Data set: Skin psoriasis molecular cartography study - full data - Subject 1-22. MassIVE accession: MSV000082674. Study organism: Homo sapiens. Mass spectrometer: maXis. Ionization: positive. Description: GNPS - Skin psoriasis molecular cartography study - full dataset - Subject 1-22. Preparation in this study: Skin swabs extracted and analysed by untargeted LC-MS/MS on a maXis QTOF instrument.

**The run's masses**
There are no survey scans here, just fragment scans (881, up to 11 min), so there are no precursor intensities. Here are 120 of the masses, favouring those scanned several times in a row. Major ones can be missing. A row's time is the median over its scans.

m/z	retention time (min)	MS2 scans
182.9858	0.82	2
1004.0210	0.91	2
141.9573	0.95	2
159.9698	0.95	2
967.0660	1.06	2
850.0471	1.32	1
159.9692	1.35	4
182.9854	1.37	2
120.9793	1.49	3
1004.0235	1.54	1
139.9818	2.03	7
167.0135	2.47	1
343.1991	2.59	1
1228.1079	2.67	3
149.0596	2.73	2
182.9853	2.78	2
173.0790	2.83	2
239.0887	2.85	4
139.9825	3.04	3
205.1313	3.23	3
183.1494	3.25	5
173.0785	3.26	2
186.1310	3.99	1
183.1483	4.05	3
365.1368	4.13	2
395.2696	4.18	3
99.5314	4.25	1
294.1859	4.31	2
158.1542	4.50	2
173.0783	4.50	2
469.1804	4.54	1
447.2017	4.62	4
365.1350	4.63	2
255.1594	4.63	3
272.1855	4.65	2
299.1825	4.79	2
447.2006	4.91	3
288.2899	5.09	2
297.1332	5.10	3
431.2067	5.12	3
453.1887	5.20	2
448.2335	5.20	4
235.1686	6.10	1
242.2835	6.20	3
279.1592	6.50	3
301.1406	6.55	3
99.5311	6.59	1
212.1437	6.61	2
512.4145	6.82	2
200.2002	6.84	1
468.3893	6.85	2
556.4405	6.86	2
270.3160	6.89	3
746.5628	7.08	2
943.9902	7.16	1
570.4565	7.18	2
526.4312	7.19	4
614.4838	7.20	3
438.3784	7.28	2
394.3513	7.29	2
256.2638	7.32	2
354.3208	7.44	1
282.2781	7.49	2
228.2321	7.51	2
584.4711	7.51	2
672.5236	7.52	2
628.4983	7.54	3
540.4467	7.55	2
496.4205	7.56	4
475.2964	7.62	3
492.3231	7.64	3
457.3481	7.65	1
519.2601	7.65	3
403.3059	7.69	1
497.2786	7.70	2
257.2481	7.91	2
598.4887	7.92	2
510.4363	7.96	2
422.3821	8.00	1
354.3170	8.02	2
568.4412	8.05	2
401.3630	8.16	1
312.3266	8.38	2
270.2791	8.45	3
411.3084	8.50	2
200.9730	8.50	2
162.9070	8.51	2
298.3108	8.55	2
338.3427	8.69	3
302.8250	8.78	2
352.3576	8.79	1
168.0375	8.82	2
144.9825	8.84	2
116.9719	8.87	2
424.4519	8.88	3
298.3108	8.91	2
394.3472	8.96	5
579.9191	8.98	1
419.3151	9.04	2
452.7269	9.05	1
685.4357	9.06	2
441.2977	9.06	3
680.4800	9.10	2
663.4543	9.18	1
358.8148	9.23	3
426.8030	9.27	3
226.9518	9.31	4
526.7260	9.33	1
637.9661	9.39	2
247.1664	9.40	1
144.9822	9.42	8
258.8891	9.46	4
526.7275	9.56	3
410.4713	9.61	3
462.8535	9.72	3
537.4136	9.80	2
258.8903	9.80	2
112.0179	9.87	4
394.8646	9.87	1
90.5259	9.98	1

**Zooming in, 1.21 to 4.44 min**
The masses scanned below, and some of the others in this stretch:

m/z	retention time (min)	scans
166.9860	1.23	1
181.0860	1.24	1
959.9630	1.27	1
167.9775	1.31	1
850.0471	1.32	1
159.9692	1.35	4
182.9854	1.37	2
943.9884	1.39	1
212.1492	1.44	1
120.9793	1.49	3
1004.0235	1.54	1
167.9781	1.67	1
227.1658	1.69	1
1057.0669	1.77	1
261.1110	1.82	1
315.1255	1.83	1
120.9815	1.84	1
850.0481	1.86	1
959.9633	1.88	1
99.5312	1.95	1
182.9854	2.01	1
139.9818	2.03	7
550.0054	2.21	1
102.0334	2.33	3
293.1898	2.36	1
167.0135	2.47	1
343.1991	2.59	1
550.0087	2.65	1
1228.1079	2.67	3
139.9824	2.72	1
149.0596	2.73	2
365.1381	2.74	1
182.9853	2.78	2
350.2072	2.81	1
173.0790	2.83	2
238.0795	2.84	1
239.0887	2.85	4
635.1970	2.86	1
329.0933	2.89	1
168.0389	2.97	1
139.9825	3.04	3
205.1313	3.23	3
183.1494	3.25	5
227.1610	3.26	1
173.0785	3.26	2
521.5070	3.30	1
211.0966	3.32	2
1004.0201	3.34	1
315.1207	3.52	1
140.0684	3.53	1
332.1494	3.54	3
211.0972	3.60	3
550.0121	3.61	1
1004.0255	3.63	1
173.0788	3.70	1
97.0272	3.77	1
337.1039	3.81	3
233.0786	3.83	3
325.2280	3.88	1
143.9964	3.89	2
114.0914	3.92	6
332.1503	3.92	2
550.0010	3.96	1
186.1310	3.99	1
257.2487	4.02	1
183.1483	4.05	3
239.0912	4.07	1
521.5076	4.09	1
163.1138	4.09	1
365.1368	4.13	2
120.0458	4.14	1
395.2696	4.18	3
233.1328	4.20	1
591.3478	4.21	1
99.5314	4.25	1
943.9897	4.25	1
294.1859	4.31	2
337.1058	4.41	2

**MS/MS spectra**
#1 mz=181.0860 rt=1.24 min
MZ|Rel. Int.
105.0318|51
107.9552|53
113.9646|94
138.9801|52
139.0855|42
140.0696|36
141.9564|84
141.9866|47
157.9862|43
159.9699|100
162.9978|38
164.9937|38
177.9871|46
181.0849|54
Tentative composition C10H13O3+. This ion alone may not settle the call. Some main peaks are unassigned, so the spectrum may be mixed.

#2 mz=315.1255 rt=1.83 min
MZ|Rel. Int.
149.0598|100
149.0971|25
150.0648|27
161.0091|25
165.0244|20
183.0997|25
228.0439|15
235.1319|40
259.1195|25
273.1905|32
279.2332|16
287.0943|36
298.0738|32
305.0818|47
Losses from the precursor: C2H4 to 287.0943. No confident formula. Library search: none.

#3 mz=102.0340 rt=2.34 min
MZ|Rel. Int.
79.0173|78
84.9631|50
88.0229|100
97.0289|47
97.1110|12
No confident formula. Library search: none.

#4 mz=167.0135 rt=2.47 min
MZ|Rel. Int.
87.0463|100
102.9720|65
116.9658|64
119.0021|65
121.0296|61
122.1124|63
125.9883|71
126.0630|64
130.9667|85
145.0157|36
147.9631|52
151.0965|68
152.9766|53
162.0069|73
Losses from the precursor: HPO3 to 87.0463. No confident formula. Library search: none.

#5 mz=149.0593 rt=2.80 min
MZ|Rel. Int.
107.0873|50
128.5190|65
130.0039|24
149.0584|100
Tentative composition C9H9O2+. Possibly formed in the source. Some main peaks are unassigned, so the spectrum may be mixed.

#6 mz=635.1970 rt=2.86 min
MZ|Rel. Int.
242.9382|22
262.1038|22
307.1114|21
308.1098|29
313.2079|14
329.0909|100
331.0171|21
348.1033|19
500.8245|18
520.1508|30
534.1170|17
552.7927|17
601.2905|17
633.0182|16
Tentative composition C28H36NaO15+. This scan alone may not settle the call. Estimated probability 0.69.
Assigned peaks:
  520.1508 = C23H29NaO12+•

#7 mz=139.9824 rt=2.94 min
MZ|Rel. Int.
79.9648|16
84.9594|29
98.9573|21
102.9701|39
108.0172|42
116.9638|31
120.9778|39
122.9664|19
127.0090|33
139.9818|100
Likely inorganic or metal-containing ion. This scan alone may not settle the call. Estimated probability 0.72.

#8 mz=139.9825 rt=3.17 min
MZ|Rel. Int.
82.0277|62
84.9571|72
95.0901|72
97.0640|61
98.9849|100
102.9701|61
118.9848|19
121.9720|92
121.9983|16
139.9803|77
Likely inorganic or metal-containing ion. This scan alone may not settle the call. Estimated probability 0.66.

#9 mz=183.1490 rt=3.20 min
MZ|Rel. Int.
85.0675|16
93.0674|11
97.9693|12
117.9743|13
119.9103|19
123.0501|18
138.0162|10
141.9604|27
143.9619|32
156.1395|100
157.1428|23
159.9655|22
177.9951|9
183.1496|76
The ion is C10H19N2O+. This scan alone may not settle the call. Some main peaks are unassigned, so the spectrum may be mixed.

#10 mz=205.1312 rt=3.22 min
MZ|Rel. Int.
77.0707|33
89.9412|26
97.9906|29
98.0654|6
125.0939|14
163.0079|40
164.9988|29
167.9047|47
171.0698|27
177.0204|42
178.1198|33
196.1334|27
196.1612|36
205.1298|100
Tentative composition C10H18N2NaO+. This scan alone may not settle the call. Some main peaks are unassigned, so the spectrum may be mixed.

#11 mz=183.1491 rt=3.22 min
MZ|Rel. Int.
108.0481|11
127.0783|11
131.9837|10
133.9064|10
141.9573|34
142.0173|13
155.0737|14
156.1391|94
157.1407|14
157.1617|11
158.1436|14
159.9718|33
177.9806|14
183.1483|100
Tentative composition C10H19N2O+. Some main peaks are unassigned, so the spectrum may be mixed.

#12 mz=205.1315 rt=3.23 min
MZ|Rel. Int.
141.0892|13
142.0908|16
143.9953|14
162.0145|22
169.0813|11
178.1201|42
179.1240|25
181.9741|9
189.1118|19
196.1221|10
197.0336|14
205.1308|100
Tentative composition C10H18N2NaO+. This scan alone may not settle the call.

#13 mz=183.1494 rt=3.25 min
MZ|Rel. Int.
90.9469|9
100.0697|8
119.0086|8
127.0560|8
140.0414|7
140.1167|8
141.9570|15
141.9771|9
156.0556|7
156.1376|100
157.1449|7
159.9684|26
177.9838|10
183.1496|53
Tentative composition C10H19N2O+. Estimated probability 0.54.
Assigned peaks:
  183.1496 = precursor
  156.1376 = C9H18NO+

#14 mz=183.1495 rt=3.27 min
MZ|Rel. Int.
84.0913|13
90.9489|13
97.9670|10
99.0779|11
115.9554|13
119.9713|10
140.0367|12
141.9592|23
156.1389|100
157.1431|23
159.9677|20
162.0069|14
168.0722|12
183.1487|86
Tentative composition C10H19N2O+.

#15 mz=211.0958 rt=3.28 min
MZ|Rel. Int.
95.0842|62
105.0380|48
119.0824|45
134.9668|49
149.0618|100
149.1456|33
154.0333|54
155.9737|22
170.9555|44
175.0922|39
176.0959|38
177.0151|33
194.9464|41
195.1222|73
The ion is C11H15O4+. This scan alone may not settle the call. Some main peaks are unassigned, so the spectrum may be mixed.

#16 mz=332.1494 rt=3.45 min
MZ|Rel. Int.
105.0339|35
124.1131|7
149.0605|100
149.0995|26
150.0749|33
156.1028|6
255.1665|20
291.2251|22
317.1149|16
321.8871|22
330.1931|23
Tentative composition C18H22NO5+. Estimated probability 0.87.
Assigned peaks:
  156.1028 = C8H14NO2+
  150.0749 = C5H12NO4+
  149.0605 = C9H9O2+
  124.1131 = C8H14N+
  105.0339 = C7H5O+

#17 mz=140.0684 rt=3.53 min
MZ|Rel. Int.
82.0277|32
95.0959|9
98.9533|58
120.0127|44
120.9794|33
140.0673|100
Tentative composition C5H11NNaO2+. This ion alone may not settle the call.

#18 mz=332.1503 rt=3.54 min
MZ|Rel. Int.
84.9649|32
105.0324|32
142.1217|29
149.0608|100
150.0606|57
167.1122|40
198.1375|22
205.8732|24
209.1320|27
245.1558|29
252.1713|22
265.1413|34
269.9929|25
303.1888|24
Tentative composition C18H22NO5+. This scan alone may not settle the call.

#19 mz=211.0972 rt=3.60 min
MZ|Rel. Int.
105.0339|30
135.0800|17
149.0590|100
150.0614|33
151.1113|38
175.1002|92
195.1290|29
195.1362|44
[M+H]+ of C11H14O4; best candidate, uncertain: 2-(2-Hydroxyethoxy)ethyl benzoate, O=C(OCCOCCO)c1ccccc1.

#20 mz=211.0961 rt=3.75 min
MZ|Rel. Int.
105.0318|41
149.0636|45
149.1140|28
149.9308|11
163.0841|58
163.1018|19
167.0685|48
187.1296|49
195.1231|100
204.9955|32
Tentative composition C11H15O4+. Some main peaks are unassigned, so the spectrum may be mixed.

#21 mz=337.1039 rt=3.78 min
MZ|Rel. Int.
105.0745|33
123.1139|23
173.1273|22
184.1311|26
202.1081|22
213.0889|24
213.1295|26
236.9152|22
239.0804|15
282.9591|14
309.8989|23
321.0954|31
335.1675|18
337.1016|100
Tentative composition C18H18NaO5+. This ion alone may not settle the call.

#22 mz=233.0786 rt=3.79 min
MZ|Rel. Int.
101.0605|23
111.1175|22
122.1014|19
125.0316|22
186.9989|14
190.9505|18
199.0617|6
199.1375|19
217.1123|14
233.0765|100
Tentative composition C11H14NaO4+. This ion alone may not settle the call.

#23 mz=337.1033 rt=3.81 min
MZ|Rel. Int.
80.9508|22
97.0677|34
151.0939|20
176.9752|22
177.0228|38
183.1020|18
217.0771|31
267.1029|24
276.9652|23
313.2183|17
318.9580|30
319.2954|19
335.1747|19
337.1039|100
Tentative composition C18H18NaO5+. This ion alone may not settle the call. Some main peaks are unassigned, so the spectrum may be mixed.

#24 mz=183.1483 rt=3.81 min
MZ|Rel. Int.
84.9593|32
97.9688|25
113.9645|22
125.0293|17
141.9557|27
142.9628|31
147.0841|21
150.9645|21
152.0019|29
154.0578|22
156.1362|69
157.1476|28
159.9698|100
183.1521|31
The ion is C10H19N2O+. This scan alone may not settle the call. Some main peaks are unassigned, so the spectrum may be mixed.

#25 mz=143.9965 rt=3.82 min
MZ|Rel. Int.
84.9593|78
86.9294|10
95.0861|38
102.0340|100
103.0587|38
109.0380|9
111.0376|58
No confident formula. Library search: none.

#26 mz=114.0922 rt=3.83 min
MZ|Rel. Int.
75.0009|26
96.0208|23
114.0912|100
Tentative composition C6H12NO+. This scan alone may not settle the call.

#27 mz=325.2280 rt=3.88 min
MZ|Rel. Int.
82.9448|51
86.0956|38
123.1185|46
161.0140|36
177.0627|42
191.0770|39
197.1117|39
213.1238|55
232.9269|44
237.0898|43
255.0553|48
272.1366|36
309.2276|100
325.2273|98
The ion is C21H29N2O+. Some main peaks are unassigned, so the spectrum may be mixed.

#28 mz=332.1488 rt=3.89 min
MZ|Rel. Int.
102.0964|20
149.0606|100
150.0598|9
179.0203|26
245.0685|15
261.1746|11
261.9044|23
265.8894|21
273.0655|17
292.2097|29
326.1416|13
Tentative composition C18H22NO5+. Estimated probability 0.65.
Assigned peaks:
  245.0685 = C13H11NO4+•
  179.0203 = C8H5NO4+•
  149.0606 = C9H9O2+

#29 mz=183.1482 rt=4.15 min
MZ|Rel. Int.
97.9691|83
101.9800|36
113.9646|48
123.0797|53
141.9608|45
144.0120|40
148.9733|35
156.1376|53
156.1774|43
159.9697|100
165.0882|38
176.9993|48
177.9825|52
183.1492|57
Tentative composition C10H19N2O+. This scan alone may not settle the call. Some main peaks are unassigned, so the spectrum may be mixed.

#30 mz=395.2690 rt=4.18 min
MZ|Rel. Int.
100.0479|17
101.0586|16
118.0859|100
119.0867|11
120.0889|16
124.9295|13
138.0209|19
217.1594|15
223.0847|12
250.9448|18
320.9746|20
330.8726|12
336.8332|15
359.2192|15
Tentative composition C25H35N2O2+. Estimated probability 0.66.
Assigned peaks:
  223.0847 = C14H11N2O+
  217.1594 = C15H21O+
  118.0859 = C5H12NO2+
  101.0586 = C5H9O2+

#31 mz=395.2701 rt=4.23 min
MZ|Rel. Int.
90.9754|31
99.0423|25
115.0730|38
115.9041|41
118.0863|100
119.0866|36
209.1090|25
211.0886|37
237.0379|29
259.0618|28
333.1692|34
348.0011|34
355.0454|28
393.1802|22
No confident formula. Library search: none.

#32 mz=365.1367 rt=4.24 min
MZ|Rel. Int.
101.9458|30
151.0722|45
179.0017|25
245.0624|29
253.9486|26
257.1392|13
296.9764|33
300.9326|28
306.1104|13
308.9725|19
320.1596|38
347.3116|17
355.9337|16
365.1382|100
Tentative composition C20H22NaO5+. This ion alone may not settle the call. Some main peaks are unassigned, so the spectrum may be mixed.

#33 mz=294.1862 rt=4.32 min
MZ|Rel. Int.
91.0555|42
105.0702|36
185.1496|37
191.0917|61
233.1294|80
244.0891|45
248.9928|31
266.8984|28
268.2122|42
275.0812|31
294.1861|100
Tentative composition C20H24NO+. Some main peaks are unassigned, so the spectrum may be mixed.

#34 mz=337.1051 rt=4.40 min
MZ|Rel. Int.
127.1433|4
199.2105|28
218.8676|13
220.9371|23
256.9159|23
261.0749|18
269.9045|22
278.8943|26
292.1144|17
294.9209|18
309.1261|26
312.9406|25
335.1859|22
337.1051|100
Tentative composition C18H18NaO5+. This ion alone may not settle the call. Some main peaks are unassigned, so the spectrum may be mixed.

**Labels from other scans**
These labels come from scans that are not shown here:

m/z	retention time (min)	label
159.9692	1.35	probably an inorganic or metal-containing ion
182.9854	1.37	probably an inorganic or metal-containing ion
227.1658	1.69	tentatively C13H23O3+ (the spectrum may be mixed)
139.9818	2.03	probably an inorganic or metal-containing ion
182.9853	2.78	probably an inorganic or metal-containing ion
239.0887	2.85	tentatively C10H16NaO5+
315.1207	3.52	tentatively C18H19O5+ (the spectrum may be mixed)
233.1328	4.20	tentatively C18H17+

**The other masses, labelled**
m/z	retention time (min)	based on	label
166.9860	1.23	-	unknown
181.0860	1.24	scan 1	tentatively C10H13O3+ (the spectrum may be mixed)
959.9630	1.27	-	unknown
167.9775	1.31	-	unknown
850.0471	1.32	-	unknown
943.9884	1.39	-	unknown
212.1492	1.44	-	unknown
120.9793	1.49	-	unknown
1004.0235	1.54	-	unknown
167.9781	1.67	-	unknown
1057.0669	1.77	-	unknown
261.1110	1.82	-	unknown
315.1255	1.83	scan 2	unknown
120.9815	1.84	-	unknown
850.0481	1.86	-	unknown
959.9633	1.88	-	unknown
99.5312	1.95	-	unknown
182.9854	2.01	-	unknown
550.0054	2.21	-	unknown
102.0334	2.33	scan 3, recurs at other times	unknown (perhaps background, or a peak's tail)
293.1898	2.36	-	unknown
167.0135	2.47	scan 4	unknown
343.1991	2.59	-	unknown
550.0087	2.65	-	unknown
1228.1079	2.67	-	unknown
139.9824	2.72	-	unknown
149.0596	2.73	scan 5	tentatively C9H9O2+ (the spectrum may be mixed)
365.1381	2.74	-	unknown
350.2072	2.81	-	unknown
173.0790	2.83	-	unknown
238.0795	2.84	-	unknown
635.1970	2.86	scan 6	tentatively C28H36NaO15+
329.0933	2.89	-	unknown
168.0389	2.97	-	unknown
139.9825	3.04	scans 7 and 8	probably an inorganic or metal-containing ion
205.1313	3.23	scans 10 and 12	tentatively C10H18N2NaO+ (the spectrum may be mixed)
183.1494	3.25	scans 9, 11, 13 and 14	probably C10H19N2O+ (the spectrum may be mixed)
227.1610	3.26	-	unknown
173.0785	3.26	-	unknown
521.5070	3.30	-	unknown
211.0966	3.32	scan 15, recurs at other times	probably C11H15O4+ (the spectrum may be mixed) (perhaps background, or a peak's tail)
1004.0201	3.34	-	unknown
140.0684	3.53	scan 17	tentatively C5H11NNaO2+
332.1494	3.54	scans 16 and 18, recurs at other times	tentatively C18H22NO5+ (perhaps background, or a peak's tail)
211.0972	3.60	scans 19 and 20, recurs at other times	tentatively 2-(2-Hydroxyethoxy)ethyl benzoate, C11H14O4 [M+H]+, usually a lab contaminant (perhaps background, or a peak's tail)
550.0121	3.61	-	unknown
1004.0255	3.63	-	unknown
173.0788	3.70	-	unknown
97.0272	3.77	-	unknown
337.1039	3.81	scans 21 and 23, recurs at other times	tentatively C18H18NaO5+ (perhaps background, or a peak's tail)
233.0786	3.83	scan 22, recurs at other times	tentatively C11H14NaO4+ (perhaps background, or a peak's tail)
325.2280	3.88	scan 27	probably C21H29N2O+ (the spectrum may be mixed)
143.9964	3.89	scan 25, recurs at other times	unknown (perhaps background, or a peak's tail)
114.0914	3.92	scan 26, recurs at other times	tentatively C6H12NO+ (perhaps background, or a peak's tail)
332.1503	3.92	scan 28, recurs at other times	tentatively C18H22NO5+ (perhaps background, or a peak's tail)
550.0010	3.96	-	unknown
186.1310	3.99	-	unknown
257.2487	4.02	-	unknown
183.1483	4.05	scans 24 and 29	probably C10H19N2O+ (the spectrum may be mixed)
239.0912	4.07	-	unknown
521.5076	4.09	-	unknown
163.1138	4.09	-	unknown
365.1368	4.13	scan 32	tentatively C20H22NaO5+ (the spectrum may be mixed)
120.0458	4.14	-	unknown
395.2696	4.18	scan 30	tentatively C25H35N2O2+
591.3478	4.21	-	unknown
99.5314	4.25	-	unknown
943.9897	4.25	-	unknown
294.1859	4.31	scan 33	tentatively C20H24NO+ (the spectrum may be mixed)
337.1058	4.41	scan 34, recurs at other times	tentatively C18H18NaO5+ (the spectrum may be mixed) (perhaps background, or a peak's tail)